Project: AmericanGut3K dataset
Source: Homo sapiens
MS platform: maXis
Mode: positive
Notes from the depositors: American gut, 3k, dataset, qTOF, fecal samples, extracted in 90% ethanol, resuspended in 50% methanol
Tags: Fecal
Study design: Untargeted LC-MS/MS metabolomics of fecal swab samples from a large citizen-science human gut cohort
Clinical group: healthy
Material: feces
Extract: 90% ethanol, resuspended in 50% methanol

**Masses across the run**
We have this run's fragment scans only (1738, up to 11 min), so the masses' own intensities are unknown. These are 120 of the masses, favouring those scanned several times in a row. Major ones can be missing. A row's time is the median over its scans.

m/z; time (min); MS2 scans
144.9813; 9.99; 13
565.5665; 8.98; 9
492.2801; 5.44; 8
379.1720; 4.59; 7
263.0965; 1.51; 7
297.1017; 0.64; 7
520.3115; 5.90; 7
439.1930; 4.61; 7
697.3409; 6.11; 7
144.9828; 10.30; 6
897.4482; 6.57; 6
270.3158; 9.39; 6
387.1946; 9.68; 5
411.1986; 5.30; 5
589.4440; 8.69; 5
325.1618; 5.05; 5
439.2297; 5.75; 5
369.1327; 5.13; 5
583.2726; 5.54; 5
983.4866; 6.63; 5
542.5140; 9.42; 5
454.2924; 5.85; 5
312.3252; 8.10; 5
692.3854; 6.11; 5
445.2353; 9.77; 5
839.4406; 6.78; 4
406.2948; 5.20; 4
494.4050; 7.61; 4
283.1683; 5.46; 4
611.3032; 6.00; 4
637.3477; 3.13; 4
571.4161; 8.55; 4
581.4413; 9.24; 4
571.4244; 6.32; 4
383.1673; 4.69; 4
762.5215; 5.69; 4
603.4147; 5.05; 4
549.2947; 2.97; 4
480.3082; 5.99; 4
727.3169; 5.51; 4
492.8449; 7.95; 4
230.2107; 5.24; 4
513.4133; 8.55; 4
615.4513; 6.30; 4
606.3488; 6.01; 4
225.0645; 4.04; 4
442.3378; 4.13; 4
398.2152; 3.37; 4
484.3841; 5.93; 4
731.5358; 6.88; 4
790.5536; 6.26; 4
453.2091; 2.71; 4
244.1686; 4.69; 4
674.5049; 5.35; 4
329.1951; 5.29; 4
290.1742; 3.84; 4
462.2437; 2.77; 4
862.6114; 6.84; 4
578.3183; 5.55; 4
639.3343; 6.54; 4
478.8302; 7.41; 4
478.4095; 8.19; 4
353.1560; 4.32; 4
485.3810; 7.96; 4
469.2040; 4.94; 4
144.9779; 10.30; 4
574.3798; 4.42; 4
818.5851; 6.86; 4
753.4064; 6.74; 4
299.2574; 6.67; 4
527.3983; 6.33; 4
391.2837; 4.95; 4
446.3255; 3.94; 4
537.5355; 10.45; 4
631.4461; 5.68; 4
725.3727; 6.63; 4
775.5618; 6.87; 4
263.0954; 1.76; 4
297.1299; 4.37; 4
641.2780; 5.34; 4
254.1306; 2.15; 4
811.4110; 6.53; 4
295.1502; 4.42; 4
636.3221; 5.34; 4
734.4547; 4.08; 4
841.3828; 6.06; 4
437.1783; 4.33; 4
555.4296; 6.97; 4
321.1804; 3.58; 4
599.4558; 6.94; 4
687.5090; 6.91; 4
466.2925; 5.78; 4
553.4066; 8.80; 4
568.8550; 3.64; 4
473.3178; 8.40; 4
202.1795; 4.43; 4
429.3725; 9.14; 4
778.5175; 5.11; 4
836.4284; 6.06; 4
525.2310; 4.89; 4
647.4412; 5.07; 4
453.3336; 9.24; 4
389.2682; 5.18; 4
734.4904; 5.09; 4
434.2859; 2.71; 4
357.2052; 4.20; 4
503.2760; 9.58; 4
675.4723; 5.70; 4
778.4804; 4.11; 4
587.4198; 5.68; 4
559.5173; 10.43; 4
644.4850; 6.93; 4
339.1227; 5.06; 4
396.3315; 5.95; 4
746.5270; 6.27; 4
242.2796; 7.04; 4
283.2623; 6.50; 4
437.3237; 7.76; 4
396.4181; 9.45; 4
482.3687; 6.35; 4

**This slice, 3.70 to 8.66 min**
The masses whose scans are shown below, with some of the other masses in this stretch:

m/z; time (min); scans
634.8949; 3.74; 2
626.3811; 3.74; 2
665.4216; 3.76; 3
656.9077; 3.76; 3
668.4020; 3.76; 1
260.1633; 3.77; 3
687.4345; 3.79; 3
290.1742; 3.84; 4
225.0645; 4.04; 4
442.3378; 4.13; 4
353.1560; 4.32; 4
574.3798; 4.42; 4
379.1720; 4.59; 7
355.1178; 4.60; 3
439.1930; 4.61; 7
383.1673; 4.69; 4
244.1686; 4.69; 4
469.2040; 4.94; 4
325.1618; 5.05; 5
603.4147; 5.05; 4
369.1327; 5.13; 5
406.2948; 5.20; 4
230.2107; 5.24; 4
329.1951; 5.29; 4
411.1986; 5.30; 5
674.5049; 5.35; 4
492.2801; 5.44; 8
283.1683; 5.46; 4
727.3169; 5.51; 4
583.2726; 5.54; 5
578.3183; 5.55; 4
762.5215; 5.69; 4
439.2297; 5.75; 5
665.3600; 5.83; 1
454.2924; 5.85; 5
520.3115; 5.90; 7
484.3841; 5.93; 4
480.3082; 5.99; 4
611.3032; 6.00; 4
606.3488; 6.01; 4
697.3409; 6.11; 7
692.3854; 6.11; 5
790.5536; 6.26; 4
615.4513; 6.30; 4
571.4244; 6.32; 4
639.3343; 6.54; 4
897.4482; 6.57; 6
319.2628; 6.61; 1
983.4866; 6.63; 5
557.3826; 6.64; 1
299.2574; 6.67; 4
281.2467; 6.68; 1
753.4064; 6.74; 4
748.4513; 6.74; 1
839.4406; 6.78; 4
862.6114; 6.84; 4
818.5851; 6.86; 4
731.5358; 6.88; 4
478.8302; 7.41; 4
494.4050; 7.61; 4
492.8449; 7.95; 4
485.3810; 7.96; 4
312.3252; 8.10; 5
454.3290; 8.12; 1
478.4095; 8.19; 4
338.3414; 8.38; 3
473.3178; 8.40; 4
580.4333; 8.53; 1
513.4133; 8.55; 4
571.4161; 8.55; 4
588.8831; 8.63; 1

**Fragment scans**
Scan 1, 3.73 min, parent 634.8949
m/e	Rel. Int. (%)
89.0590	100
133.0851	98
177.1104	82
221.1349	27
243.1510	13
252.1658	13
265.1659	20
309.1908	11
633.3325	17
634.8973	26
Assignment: Low-mass fragments fit 89.0590 C4H9O2+. Possible markers: 89.0590 (polyethylene glycol unit). No formula scored well. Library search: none.

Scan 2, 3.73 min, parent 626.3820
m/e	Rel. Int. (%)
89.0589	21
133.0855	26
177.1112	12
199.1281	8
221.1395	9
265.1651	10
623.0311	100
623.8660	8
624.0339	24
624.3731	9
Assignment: Low-mass fragments fit 133.0855 C6H13O3+, 89.0589 C4H9O2+. Possible markers: 133.0855 (polyethylene glycol unit), 89.0589 (polyethylene glycol unit). No formula scored well. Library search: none.

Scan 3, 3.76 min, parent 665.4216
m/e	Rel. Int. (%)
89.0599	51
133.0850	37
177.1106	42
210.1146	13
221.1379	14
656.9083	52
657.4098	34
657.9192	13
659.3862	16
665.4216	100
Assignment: Best ion formula, uncertain: C32H66KO11+. A better scan would help confirm this.
Structure candidates for C32H66O11 [M+K]+, most likely first: 24% CCCCCCCCCCCCOCCOCCOCCOCCOCCOCCOCCOCCOCCOCCO; 76% other
Fragment ions: m/z 89.0599 C4H9O2+; m/z 133.0850 C6H13O3+; m/z 177.1106 C8H17O4+; m/z 221.1379 C10H21O5+; m/z 665.4216 C32H66KO11+ precursor

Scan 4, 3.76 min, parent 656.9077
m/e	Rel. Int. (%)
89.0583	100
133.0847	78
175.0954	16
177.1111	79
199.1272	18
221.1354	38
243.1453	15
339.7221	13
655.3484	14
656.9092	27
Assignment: Low-mass fragments fit 89.0583 C4H9O2+. Possible markers: 89.0583 (polyethylene glycol unit). No formula scored well. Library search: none.

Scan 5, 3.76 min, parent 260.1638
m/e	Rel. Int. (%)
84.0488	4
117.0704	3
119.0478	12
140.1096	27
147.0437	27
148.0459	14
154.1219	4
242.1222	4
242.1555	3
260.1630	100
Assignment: Likely formula C16H21NO2 ([M+H]+, ion C16H22NO2+).

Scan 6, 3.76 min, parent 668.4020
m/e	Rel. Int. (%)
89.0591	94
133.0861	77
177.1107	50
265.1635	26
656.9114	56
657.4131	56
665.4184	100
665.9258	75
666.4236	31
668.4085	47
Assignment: Low-mass fragments fit 133.0861 C6H13O3+, 89.0591 C4H9O2+. Possible markers: 133.0861 (polyethylene glycol unit), 89.0591 (polyethylene glycol unit). No formula scored well. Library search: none.

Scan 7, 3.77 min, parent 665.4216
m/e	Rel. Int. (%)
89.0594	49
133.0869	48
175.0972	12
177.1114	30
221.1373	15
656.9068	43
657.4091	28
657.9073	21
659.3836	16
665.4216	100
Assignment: Best ion formula, uncertain: C32H66KO11+. A better scan would help confirm this.

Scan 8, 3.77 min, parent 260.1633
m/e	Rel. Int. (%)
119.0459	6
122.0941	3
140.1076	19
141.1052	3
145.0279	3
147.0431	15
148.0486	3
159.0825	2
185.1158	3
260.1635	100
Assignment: Best ion formula, uncertain: C16H22NO2+. A better scan would help confirm this.

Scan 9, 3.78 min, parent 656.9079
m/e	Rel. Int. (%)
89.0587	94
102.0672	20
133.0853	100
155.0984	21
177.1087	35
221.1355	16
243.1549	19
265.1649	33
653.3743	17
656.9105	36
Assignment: Low-mass fragments fit 133.0853 C6H13O3+, 89.0587 C4H9O2+. Possible markers: 133.0853 (polyethylene glycol unit), 89.0587 (polyethylene glycol unit). No formula scored well. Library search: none.

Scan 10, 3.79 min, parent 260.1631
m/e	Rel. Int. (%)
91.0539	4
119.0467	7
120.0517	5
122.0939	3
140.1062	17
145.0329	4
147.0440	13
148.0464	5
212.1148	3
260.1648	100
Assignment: Best ion formula, uncertain: C16H22NO2+. A better scan would help confirm this.

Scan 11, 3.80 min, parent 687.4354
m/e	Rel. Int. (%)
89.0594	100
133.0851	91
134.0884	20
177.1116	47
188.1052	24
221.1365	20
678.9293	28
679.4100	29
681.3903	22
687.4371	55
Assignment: Low-mass fragments fit 89.0594 C4H9O2+. Possible markers: 89.0594 (polyethylene glycol unit). No formula scored well. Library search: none.

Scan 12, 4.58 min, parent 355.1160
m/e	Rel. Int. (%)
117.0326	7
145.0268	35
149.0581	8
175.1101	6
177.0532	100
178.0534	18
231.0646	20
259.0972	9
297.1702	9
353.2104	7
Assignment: Likely formula C20H18O6 ([M+H]+, ion C20H19O6+). A better scan would help confirm this.
Structure candidates for C20H18O6 [M+H]+, most likely first: 17% COc1cc(C=CC(=O)CC(=O)C=Cc2ccc(O)c(O)c2)ccc1O; 3% COc1cc(C=CC(=O)OCC(=O)C=Cc2ccc(O)cc2)ccc1O; 3% COc1ccc(C=CC(=O)CC(=O)C=Cc2cc(O)cc(O)c2)cc1O; 77% other
Fragment ions: m/z 117.0326 C8H5O+; m/z 145.0268 C9H5O2+; m/z 149.0581 C9H9O2+; m/z 175.1101 C12H15O+; m/z 177.0532 C10H9O3+; m/z 231.0646 C13H11O4+

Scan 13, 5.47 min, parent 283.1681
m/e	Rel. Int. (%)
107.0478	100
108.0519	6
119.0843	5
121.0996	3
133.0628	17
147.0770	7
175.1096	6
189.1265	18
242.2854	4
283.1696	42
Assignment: Formula candidates: C19H23O2+, score 0.55. The first would be C19H22O2 as [M+H]+. Assuming C19H23O2+: assigned product ions: 189.1265 C13H17O+, 175.1096 C12H15O+, 119.0843 C9H11+, 107.0478 C7H7O+. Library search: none.

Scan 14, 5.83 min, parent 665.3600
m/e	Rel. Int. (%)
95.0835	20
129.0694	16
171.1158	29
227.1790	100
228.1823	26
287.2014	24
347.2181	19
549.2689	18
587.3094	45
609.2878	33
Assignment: Neutral losses: C6H6 to 587.3094. Low-mass fragments fit 171.1158 C13H15+, 129.0694 C10H9+. No formula scored well. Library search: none.

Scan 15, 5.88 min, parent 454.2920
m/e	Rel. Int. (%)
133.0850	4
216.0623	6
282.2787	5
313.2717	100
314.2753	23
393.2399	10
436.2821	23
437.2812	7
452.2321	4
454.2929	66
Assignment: LPE 16:0, C21H44NO7P, [M+H]+; lysophosphatidylethanolamine by its class-specific fragments.
Fragment ions: m/z 133.0850 C6H13O3+; m/z 216.0623 C5H15NO6P+; m/z 282.2787 C18H36NO+; m/z 313.2717 C19H37O3+; m/z 393.2399 C19H38O6P+; m/z 436.2821 C21H43NO6P+; m/z 454.2929 C21H45NO7P+ precursor

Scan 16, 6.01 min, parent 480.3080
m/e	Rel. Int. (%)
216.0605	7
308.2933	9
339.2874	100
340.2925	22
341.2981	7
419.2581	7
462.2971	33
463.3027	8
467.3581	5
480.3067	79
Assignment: Lipid: LPE 18:1 (C23H46NO7P, [M+H]+). The chain is known only by its carbons and double bonds.
Fragment ions: m/z 216.0605 C5H15NO6P+; m/z 308.2933 C20H38NO+; m/z 339.2874 C21H39O3+; m/z 462.2971 C23H45NO6P+; m/z 480.3067 C23H47NO7P+ precursor

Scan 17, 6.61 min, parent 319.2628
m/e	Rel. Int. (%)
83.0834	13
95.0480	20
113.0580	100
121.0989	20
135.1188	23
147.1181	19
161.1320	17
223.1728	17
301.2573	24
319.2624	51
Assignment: Ion formula C21H35O2+; adduct and structure open.
Structure candidates for C21H34O2 [M+H]+, most likely first: 24% 3alpha-hydroxy-5alpha-pregnan-20-one, CC(=O)C1CCC2C3CCC4CC(O)CCC4(C)C3CCC12C; 10% CC(=O)OC1CCC2C3CCC4CCCCC4(C)C3CCC12C; 8% CC1(O)CCC2(C)C(CCC3C4CCC(C=O)C4(C)CCC32)C1; 58% other
Fragment ions: m/z 95.0480 C6H7O+; m/z 113.0580 C6H9O2+; m/z 161.1320 C12H17+; m/z 319.2624 C21H35O2+ precursor

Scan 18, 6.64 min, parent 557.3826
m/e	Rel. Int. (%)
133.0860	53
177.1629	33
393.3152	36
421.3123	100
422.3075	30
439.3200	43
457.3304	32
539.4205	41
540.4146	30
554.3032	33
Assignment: Best ion formula, uncertain: C34H53O6+.

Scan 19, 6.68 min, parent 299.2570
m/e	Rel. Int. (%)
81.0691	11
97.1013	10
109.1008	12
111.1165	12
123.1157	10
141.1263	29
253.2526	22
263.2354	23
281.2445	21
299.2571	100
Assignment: Ion formula C18H35O3+; adduct and structure open.
Fragment ions: m/z 81.0691 C6H9+; m/z 97.1013 C7H13+; m/z 109.1008 C8H13+; m/z 111.1165 C8H15+; m/z 123.1157 C9H15+; m/z 141.1263 C9H17O+; m/z 253.2526 C17H33O+; m/z 263.2354 C18H31O+; m/z 281.2445 C18H33O2+; m/z 299.2571 C18H35O3+ precursor

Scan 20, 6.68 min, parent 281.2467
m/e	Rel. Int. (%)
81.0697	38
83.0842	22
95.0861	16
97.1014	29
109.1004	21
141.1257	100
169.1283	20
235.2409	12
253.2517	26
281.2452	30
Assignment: Ion formula C18H33O2+; adduct and structure open.
Fragment ions: m/z 81.0697 C6H9+; m/z 83.0842 C6H11+; m/z 97.1014 C7H13+; m/z 109.1004 C8H13+; m/z 141.1257 C9H17O+; m/z 235.2409 C17H31+; m/z 253.2517 C17H33O+; m/z 281.2452 C18H33O2+ precursor

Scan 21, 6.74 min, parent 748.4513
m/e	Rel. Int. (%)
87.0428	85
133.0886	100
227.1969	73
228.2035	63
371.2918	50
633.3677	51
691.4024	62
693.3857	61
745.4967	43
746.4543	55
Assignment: Low-mass fragments fit 87.0428 C4H7O2+. No formula scored well. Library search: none.

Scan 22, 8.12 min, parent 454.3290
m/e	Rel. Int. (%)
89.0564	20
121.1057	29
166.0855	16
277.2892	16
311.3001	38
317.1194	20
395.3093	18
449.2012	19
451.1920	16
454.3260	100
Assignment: Best ion formula, uncertain: C27H45NNaO3+. Another ion of the same compound would help confirm this.

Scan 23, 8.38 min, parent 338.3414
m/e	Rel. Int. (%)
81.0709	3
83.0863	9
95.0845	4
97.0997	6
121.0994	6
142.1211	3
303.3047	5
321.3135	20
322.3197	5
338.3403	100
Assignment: Likely formula C22H43NO ([M+H]+, ion C22H44NO+). Likely class: Fatty Acyls.
Fragment ions: m/z 95.0845 C7H11+; m/z 97.0997 C7H13+; m/z 121.0994 C9H13+; m/z 142.1211 C8H16NO+; m/z 303.3047 C22H39+; m/z 321.3135 C22H41O+; m/z 338.3403 C22H44NO+ precursor

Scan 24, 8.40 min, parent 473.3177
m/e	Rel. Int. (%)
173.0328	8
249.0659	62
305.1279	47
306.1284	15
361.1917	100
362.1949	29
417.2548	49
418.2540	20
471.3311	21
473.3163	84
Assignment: Likely formula C29H45O3P ([M+H]+, ion C29H46O3P+). Likely class: Benzene and substituted derivatives.
Structure candidates for C29H45O3P [M+H]+, most likely first: 25% CC(C)(C)c1ccc(OP(C)(=O)Oc2ccc(C(C)(C)C)cc2C(C)(C)C)c(C(C)(C)C)c1; 14% bis(2,4-ditert-butylphenyl) methyl phosphite, COP(Oc1ccc(C(C)(C)C)cc1C(C)(C)C)Oc1ccc(C(C)(C)C)cc1C(C)(C)C; 11% Cc1cc(C(C)(C)C)c(OP(O)Oc2ccc(C(C)(C)C)cc2C(C)(C)C)c(C(C)(C)C)c1; 50% other
Fragment ions: m/z 249.0659 C13H14O3P+; m/z 305.1279 C17H22O3P+; m/z 361.1917 C21H30O3P+; m/z 417.2548 C25H38O3P+; m/z 473.3163 C29H46O3P+ precursor

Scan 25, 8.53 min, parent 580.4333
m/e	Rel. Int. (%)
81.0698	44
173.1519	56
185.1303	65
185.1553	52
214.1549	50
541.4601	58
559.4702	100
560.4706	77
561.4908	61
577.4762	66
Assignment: Best ion formula, uncertain: C30H63NO7P+.

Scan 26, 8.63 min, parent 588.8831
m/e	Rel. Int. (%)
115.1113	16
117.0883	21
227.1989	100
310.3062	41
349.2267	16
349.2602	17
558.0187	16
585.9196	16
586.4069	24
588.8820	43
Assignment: Low-mass fragments fit 115.1113 C7H15O+. No formula scored well. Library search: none.

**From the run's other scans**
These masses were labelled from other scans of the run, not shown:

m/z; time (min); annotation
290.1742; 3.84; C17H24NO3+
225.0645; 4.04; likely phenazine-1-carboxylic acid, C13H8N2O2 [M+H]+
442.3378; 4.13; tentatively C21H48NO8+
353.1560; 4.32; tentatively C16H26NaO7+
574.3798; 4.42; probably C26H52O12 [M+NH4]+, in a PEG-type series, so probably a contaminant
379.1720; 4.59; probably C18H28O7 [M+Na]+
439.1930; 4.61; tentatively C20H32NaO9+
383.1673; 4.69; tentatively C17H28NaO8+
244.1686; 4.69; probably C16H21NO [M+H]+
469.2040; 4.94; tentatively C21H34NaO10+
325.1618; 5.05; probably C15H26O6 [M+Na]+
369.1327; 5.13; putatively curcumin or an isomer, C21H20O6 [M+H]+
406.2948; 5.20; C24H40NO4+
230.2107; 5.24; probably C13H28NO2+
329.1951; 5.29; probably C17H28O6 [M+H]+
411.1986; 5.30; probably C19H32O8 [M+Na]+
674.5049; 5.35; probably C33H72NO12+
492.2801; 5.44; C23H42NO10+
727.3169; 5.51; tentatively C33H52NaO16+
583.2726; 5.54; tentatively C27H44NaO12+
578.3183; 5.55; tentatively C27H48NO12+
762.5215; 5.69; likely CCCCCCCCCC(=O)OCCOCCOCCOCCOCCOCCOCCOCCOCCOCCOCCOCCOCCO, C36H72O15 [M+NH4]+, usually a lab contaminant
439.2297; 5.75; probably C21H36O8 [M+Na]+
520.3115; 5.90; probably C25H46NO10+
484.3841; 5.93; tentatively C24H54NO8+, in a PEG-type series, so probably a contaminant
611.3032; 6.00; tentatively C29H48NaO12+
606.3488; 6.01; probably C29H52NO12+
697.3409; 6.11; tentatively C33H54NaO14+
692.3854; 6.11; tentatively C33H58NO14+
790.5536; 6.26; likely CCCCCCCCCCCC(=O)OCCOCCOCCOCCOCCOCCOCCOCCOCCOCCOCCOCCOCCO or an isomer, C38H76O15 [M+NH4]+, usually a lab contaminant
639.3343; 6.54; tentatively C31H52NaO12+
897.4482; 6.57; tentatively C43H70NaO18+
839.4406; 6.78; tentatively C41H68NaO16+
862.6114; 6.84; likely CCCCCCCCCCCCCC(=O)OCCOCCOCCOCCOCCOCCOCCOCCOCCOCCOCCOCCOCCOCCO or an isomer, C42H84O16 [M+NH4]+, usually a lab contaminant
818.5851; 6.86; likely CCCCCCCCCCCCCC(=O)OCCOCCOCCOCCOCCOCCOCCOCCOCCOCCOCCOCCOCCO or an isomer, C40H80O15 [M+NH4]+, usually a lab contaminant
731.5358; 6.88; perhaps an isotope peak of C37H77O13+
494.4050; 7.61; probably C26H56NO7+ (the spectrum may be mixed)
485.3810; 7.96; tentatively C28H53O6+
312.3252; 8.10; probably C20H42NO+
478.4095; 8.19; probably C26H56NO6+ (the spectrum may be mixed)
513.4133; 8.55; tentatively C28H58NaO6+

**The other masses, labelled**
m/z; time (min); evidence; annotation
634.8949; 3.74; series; likely an ethoxylated polymer, in a series 44.026 Da apart in neutral mass
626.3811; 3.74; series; likely an ethoxylated polymer, in a series 44.026 Da apart in neutral mass
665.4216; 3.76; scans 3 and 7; tentatively C32H66KO11+
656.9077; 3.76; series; likely an ethoxylated polymer, in a series 44.026 Da apart in neutral mass
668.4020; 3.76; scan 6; unknown
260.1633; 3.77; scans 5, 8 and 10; probably C16H21NO2 [M+H]+
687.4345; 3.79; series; likely an ethoxylated polymer, in a series 44.026 Da apart in neutral mass
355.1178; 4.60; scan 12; probably C20H18O6 [M+H]+
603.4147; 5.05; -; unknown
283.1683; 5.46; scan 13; unknown
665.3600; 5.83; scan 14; unknown
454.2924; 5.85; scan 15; LPE 16:0, C21H44NO7P [M+H]+
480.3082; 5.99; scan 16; LPE 18:1, C23H46NO7P [M+H]+
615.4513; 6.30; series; likely an ethoxylated polymer, in a series 44.026 Da apart in neutral mass
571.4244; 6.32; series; likely an ethoxylated polymer, in a series 44.026 Da apart in neutral mass
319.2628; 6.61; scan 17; C21H35O2+
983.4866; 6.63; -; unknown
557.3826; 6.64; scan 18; tentatively C34H53O6+
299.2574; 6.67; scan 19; C18H35O3+
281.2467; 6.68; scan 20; C18H33O2+
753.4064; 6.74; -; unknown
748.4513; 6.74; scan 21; unknown
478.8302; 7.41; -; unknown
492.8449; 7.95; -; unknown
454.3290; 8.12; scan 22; tentatively C27H45NNaO3+
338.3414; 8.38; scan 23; probably C22H43NO [M+H]+
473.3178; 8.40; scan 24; probably C29H45O3P [M+H]+
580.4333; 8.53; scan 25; tentatively C30H63NO7P+
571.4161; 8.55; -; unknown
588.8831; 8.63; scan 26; unknown